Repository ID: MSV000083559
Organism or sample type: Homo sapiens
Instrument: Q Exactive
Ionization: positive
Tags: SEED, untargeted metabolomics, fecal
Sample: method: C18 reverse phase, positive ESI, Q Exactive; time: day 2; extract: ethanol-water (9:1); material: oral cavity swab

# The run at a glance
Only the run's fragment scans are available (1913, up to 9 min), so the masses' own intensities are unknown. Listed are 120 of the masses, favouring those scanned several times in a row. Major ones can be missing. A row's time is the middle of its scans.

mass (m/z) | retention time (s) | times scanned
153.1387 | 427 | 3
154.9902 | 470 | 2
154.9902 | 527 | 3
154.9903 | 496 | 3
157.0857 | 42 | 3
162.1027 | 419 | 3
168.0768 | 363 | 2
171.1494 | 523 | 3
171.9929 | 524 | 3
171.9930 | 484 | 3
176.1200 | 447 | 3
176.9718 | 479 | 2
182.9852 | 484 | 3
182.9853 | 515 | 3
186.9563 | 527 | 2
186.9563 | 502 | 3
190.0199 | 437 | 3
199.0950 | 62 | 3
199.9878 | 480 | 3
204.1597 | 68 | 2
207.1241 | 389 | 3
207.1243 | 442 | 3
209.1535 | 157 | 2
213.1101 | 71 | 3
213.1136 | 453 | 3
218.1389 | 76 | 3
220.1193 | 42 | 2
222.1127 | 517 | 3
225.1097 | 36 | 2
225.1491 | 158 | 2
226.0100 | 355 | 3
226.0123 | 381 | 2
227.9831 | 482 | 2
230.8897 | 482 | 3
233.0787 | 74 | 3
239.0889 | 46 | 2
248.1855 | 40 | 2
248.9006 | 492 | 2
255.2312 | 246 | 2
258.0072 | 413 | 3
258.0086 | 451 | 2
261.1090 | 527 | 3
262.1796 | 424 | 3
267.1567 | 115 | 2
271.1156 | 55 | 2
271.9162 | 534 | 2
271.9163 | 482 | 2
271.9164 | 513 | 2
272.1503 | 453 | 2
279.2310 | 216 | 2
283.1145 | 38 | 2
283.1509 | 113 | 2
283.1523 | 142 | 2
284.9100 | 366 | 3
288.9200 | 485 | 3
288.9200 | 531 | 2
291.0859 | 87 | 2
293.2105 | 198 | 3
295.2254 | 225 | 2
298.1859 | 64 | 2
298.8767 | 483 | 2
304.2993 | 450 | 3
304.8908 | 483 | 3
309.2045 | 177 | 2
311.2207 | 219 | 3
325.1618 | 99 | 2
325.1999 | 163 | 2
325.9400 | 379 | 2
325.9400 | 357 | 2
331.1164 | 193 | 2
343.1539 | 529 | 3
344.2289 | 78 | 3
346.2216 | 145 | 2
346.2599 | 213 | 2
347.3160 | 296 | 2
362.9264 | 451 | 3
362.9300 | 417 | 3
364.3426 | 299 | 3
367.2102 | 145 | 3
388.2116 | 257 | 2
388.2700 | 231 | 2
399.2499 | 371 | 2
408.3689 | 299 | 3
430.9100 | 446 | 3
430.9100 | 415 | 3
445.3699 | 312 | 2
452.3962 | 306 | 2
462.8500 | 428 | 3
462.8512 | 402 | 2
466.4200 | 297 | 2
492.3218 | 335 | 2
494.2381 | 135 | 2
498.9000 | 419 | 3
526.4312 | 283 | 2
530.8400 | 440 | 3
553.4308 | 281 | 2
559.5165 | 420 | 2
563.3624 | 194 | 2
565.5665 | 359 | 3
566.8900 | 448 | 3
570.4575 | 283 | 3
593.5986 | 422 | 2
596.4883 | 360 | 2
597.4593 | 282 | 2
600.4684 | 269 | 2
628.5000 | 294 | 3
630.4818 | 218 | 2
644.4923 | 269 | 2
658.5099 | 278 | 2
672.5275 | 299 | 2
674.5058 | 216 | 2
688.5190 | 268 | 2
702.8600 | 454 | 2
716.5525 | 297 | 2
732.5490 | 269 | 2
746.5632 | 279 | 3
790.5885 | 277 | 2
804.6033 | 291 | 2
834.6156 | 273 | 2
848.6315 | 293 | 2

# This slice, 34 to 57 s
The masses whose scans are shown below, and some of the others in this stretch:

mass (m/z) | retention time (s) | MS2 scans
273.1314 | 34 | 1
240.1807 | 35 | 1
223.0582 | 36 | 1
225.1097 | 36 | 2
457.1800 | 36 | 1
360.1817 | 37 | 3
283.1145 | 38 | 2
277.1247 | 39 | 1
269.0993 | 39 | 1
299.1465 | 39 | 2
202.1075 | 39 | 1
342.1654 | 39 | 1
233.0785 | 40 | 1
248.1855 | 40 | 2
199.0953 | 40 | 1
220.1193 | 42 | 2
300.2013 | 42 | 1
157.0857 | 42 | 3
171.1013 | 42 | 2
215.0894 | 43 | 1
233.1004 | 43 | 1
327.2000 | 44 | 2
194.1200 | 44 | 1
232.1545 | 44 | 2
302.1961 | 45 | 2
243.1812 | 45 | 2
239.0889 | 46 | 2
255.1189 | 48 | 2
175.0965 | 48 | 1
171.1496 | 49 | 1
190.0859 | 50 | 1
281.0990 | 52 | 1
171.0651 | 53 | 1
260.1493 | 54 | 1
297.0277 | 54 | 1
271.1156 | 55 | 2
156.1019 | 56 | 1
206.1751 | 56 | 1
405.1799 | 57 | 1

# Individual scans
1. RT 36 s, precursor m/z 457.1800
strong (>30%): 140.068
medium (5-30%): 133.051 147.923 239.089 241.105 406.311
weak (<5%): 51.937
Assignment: Unknown.

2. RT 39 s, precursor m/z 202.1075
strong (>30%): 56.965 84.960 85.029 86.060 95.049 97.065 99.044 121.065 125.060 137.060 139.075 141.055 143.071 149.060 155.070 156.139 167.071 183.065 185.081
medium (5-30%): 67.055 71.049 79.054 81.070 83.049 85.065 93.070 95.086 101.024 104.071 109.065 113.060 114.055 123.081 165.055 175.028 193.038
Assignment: Likely 4-(4-oxopentanoylamino)butanoic acid, CC(=O)CCC(=O)NCCCC(=O)O (C9H15NO4, [M+H]+).
Peak formulas, by exact mass: 67.055 = C5H7+; 71.049 = C4H7O+ (*CCC(C)=O); 79.054 = C6H7+; 81.070 = C6H9+; 83.049 = C5H7O+; 85.029 = C4H5O2+; 85.065 = C5H9O+; 86.060 = C4H8NO+; 93.070 = C7H9+; 95.049 = C6H7O+; 95.086 = C7H11+; 97.065 = C6H9O+; 99.044 = C5H7O2+ (*C(=O)CCC(C)=O); 101.024 = C4H5O3+; 104.071 = C4H10NO2+ (*NCCCC(=O)O); 109.065 = C7H9O+ loss of C2H7NO3; 113.060 = C6H9O2+ loss of C3H7NO2; 114.055 = C5H8NO2+ (*NC(=O)CCC(C)=O); 121.065 = C8H9O+; 123.081 = C8H11O+ loss of CH5NO3; 125.060 = C7H9O2+ loss of C2H7NO2; 137.060 = C8H9O2+; 139.075 = C8H11O2+ loss of CH5NO2; 141.055 = C7H9O3+ loss of C2H7NO; 143.071 = C7H11O3+ loss of C2H5NO; 149.060 = C9H9O2+ loss of 2 H2O + NH3; 155.070 = C8H11O3+ loss of CH5NO; 167.071 = C9H11O3+ loss of H2O + NH3; 185.081 = C9H13O4+ loss of NH3
Chance of each structure for C9H15NO4 [M+H]+: 0.70 4-(4-oxopentanoylamino)butanoic acid, CC(=O)CCC(=O)NCCCC(=O)O; 0.30 other

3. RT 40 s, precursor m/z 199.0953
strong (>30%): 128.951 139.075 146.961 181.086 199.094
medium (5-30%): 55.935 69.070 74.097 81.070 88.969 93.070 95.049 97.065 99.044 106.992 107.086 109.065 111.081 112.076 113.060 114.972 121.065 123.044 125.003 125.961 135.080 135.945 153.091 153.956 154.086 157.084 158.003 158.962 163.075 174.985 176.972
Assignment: Losses from the precursor: H2O to 181.086, 2 H2O to 163.075, C2H4O2 to 139.075, CH2O2 + H2O to 135.080. Small ions: 107.086 C8H11+, 93.070 C7H9+, 81.070 C6H9+, 69.070 C5H9+.

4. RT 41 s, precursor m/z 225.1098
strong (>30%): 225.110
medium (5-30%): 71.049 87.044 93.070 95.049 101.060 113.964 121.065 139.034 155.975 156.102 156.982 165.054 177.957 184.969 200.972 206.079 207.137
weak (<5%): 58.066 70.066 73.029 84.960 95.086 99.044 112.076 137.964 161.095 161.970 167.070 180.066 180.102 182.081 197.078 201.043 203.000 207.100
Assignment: Losses from the precursor: H2O to 207.100, C2H4 to 197.078. Small ions: 95.086 C7H11+, 87.044 C4H7O2+, 73.029 C3H5O2+, 71.049 C4H7O+, 70.066 C4H8N+, 58.066 C3H8N+.

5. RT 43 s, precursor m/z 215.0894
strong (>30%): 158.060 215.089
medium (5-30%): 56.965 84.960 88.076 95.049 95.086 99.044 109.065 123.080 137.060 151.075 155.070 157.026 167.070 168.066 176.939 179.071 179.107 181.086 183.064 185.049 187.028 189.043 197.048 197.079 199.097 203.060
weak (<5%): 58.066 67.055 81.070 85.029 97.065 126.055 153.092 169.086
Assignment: Ion formula probably C8H16NaO5+. This spectrum alone may not be enough to confirm it.

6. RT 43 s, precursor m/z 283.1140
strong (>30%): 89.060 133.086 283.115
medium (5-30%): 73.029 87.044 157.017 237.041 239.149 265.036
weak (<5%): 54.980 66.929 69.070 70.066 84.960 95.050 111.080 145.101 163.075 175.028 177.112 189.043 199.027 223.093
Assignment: Ion formula probably C12H20NaO6+.
Peak formulas, by exact mass: 73.029 = C3H5O2+; 87.044 = C4H7O2+; 89.060 = C4H9O2+; 133.086 = C6H13O3+; 163.075 = C10H11O2+; 177.112 = C8H17O4+; 283.115 = C12H20NaO6+ precursor

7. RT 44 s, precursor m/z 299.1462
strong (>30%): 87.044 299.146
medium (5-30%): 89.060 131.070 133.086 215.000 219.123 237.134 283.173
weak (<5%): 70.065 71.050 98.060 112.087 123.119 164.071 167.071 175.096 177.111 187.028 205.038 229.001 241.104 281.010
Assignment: Ion formula probably C13H24NaO6+. This scan alone may not settle the call.
Peak formulas, by exact mass: 87.044 = C4H7O2+; 89.060 = C4H9O2+; 131.070 = C6H11O3+; 133.086 = C6H13O3+; 175.096 = C8H15O4+; 177.111 = C8H17O4+; 219.123 = C10H19O5+ loss of C3H5NaO; 237.134 = C10H21O6+ loss of C3H3Na; 241.104 = C10H18NaO5+ loss of C3H6O; 299.146 = C13H24NaO6+ precursor

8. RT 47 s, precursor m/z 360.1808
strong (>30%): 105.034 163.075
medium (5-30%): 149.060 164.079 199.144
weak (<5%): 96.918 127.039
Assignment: [M+NH4]+ of C20H22O5; best candidate, uncertain: Di(propylene glycol) dibenzoate, CC(COCC(C)OC(=O)c1ccccc1)OC(=O)c1ccccc1. Class: Benzene and substituted derivatives.
Peak formulas, by exact mass: 105.034 = C7H5O+; 127.039 = C6H7O3+; 149.060 = C9H9O2+; 163.075 = C10H11O2+
Chance of each structure for C20H22O5 [M+NH4]+: 0.62 Di(propylene glycol) dibenzoate, CC(COCC(C)OC(=O)c1ccccc1)OC(=O)c1ccccc1; 0.14 2-(2-benzoyloxypropoxy)propyl benzoate, CC(COC(=O)c1ccccc1)OCC(C)OC(=O)c1ccccc1; 0.06 2-(1-benzoyloxypropan-2-yloxy)propyl benzoate, CC(COC(=O)c1ccccc1)OC(C)COC(=O)c1ccccc1; 0.04 3-(3-benzoyloxypropoxy)propyl benzoate, O=C(OCCCOCCCOC(=O)c1ccccc1)c1ccccc1; 0.14 other

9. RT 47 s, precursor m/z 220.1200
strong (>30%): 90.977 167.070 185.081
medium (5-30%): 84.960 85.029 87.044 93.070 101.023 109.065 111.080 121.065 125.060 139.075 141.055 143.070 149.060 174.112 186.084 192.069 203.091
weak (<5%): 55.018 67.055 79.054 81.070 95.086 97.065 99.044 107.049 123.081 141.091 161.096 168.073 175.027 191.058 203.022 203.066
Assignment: Small ions: 87.044 C4H7O2+, 85.029 C4H5O2+.

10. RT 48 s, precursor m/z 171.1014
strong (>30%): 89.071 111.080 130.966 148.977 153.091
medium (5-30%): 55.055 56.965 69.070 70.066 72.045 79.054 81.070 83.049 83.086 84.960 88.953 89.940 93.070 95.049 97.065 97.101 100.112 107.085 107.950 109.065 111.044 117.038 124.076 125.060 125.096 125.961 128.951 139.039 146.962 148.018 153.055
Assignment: Losses from the precursor: H2O to 153.091, C2H6O to 125.060, C2H4O2 to 111.080, CH2O2 + H2O to 107.085. Small ions: 107.085 C8H11+, 97.101 C7H13+, 95.049 C6H7O+, 93.070 C7H9+, 83.086 C6H11+, 83.049 C5H7O+, 81.070 C6H9+, 79.054 C6H7+, 69.070 C5H9+, 55.055 C4H7+.

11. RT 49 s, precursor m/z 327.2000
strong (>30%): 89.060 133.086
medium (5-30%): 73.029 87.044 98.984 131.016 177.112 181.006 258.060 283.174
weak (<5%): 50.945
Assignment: [M+H]+ of C14H30O8; best candidate, uncertain: heptaethylene glycol, OCCOCCOCCOCCOCCOCCOCCO. Class: Organooxygen compounds.
Peak formulas, by exact mass: 73.029 = C3H5O2+; 87.044 = C4H7O2+; 89.060 = C4H9O2+; 133.086 = C6H13O3+; 177.112 = C8H17O4+; 283.174 = C12H27O7+ loss of C2H4O
Chance of each structure for C14H30O8 [M+H]+: 0.59 heptaethylene glycol, OCCOCCOCCOCCOCCOCCOCCO; 0.41 other

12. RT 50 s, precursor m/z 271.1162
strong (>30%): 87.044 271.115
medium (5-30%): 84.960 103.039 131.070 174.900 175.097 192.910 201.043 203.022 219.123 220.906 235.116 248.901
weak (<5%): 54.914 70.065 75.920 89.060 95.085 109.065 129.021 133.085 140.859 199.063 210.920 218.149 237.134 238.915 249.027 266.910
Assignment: Ion formula probably C11H20NaO6+.
Peak formulas, by exact mass: 87.044 = C4H7O2+; 89.060 = C4H9O2+; 103.039 = C4H7O3+; 131.070 = C6H11O3+; 133.085 = C6H13O3+; 175.097 = C8H15O4+ loss of C3H5NaO2; 219.123 = C10H19O5+ loss of CHNaO; 235.116 = C10H19O6+ loss of CHNa; 271.115 = C11H20NaO6+ precursor

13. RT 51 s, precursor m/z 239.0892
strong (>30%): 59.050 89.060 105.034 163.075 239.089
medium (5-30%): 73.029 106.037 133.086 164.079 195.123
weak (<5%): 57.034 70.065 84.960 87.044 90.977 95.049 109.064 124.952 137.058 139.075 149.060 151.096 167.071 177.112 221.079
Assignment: Ion formula probably C10H16NaO5+. This scan alone may not settle the call.
Peak formulas, by exact mass: 59.050 = C3H7O+; 73.029 = C3H5O2+; 87.044 = C4H7O2+; 89.060 = C4H9O2+; 105.034 = C7H5O+; 133.086 = C6H13O3+; 139.075 = C8H11O2+; 149.060 = C9H9O2+; 163.075 = C10H11O2+; 239.089 = C10H16NaO5+ precursor

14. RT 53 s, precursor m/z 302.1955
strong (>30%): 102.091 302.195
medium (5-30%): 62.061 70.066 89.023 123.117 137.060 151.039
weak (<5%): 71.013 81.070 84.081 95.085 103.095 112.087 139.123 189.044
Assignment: [M+H]+ of C15H27NO5; best candidate, uncertain: CC1(C)CC(OC(=O)CCC(=O)O)CC(C)(C)N1CCO.
Peak formulas, by exact mass: 62.061 = C2H8NO+; 70.066 = C4H8N+; 89.023 = C3H5O3+; 102.091 = C5H12NO+; 123.117 = C9H15+; 137.060 = C8H9O2+; 151.039 = C8H7O3+; 302.195 = C15H28NO5+ precursor
Chance of each structure for C15H27NO5 [M+H]+: 0.61 CC1(C)CC(OC(=O)CCC(=O)O)CC(C)(C)N1CCO; 0.05 CC1(C)CC(O)CC(C)(C)N1CCOC(=O)CCC(=O)O; 0.04 CCON1C(C)(C)CC(OC(=O)CCC(=O)O)CC1(C)C; 0.03 CC(O)N1C(C)(C)CC(OC(=O)CCC(=O)O)CC1(C)C; 0.27 other

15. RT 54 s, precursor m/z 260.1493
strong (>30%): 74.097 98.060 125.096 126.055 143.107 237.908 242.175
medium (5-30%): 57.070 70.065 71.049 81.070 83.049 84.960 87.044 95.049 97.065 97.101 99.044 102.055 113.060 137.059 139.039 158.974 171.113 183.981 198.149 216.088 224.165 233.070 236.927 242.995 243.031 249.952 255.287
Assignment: Ion formula probably C12H22NO5+.
Peak formulas, by exact mass: 57.070 = C4H9+; 70.065 = C4H8N+; 71.049 = C4H7O+; 74.097 = C4H12N+; 81.070 = C6H9+; 83.049 = C5H7O+; 87.044 = C4H7O2+; 95.049 = C6H7O+; 97.065 = C6H9O+; 97.101 = C7H13+; 98.060 = C5H8NO+; 99.044 = C5H7O2+; 102.055 = C4H8NO2+; 113.060 = C6H9O2+; 125.096 = C8H13O+; 126.055 = C6H8NO2+; 137.059 = C8H9O2+; 139.039 = C7H7O3+; 143.107 = C8H15O2+; 198.149 = C11H20NO2+ loss of CH2O3

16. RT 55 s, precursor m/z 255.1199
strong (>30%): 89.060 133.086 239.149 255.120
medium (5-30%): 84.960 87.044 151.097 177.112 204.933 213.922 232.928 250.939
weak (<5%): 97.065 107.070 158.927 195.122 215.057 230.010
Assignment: C11H20NaO5+; most likely C11H20O5 as [M+Na]+. No structure assigned. This scan alone may not settle the call.
Peak formulas, by exact mass: 87.044 = C4H7O2+; 89.060 = C4H9O2+; 133.086 = C6H13O3+; 151.097 = C6H15O4+; 177.112 = C8H17O4+ loss of C3H3NaO; 255.120 = C11H20NaO5+ precursor

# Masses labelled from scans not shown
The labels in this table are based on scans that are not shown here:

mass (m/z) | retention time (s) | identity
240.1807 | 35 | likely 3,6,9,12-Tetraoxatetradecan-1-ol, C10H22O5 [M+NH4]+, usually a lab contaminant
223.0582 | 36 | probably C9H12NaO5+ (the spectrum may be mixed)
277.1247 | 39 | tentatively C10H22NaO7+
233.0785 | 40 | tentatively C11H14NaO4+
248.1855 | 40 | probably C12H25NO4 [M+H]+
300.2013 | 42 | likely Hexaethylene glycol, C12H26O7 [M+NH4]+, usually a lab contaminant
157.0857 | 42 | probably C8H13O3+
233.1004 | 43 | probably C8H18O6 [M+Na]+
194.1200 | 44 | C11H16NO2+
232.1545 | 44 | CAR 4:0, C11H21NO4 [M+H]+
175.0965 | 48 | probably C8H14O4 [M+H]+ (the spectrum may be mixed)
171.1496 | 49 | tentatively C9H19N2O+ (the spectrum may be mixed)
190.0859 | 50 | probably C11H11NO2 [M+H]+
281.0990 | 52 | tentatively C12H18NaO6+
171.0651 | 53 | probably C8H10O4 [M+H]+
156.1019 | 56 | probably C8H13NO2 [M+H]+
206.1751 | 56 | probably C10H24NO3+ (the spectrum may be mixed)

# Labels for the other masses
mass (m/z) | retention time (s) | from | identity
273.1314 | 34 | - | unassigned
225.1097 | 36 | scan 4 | unassigned
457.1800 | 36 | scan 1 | unassigned
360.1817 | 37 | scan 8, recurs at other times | tentatively Di(propylene glycol) dibenzoate, C20H22O5 [M+NH4]+, usually a lab contaminant (perhaps background, or a peak's tail)
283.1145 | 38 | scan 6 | tentatively C12H20NaO6+
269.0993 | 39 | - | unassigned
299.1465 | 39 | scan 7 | tentatively C13H24NaO6+
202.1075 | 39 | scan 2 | likely 4-(4-oxopentanoylamino)butanoic acid, C9H15NO4 [M+H]+
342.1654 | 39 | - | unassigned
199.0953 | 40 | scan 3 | unassigned
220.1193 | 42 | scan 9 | unassigned
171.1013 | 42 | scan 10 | unassigned
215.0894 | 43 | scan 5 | tentatively C8H16NaO5+
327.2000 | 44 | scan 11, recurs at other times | tentatively heptaethylene glycol, C14H30O8 [M+H]+, usually a lab contaminant (perhaps background, or a peak's tail)
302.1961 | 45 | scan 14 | tentatively CC1(C)CC(OC(=O)CCC(=O)O)CC(C)(C)N1CCO, C15H27NO5 [M+H]+, usually a lab contaminant
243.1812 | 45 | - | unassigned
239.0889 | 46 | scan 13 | tentatively C10H16NaO5+
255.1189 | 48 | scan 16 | probably C11H20O5 [M+Na]+
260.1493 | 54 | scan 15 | tentatively C12H22NO5+
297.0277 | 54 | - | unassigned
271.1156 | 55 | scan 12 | tentatively C11H20NaO6+
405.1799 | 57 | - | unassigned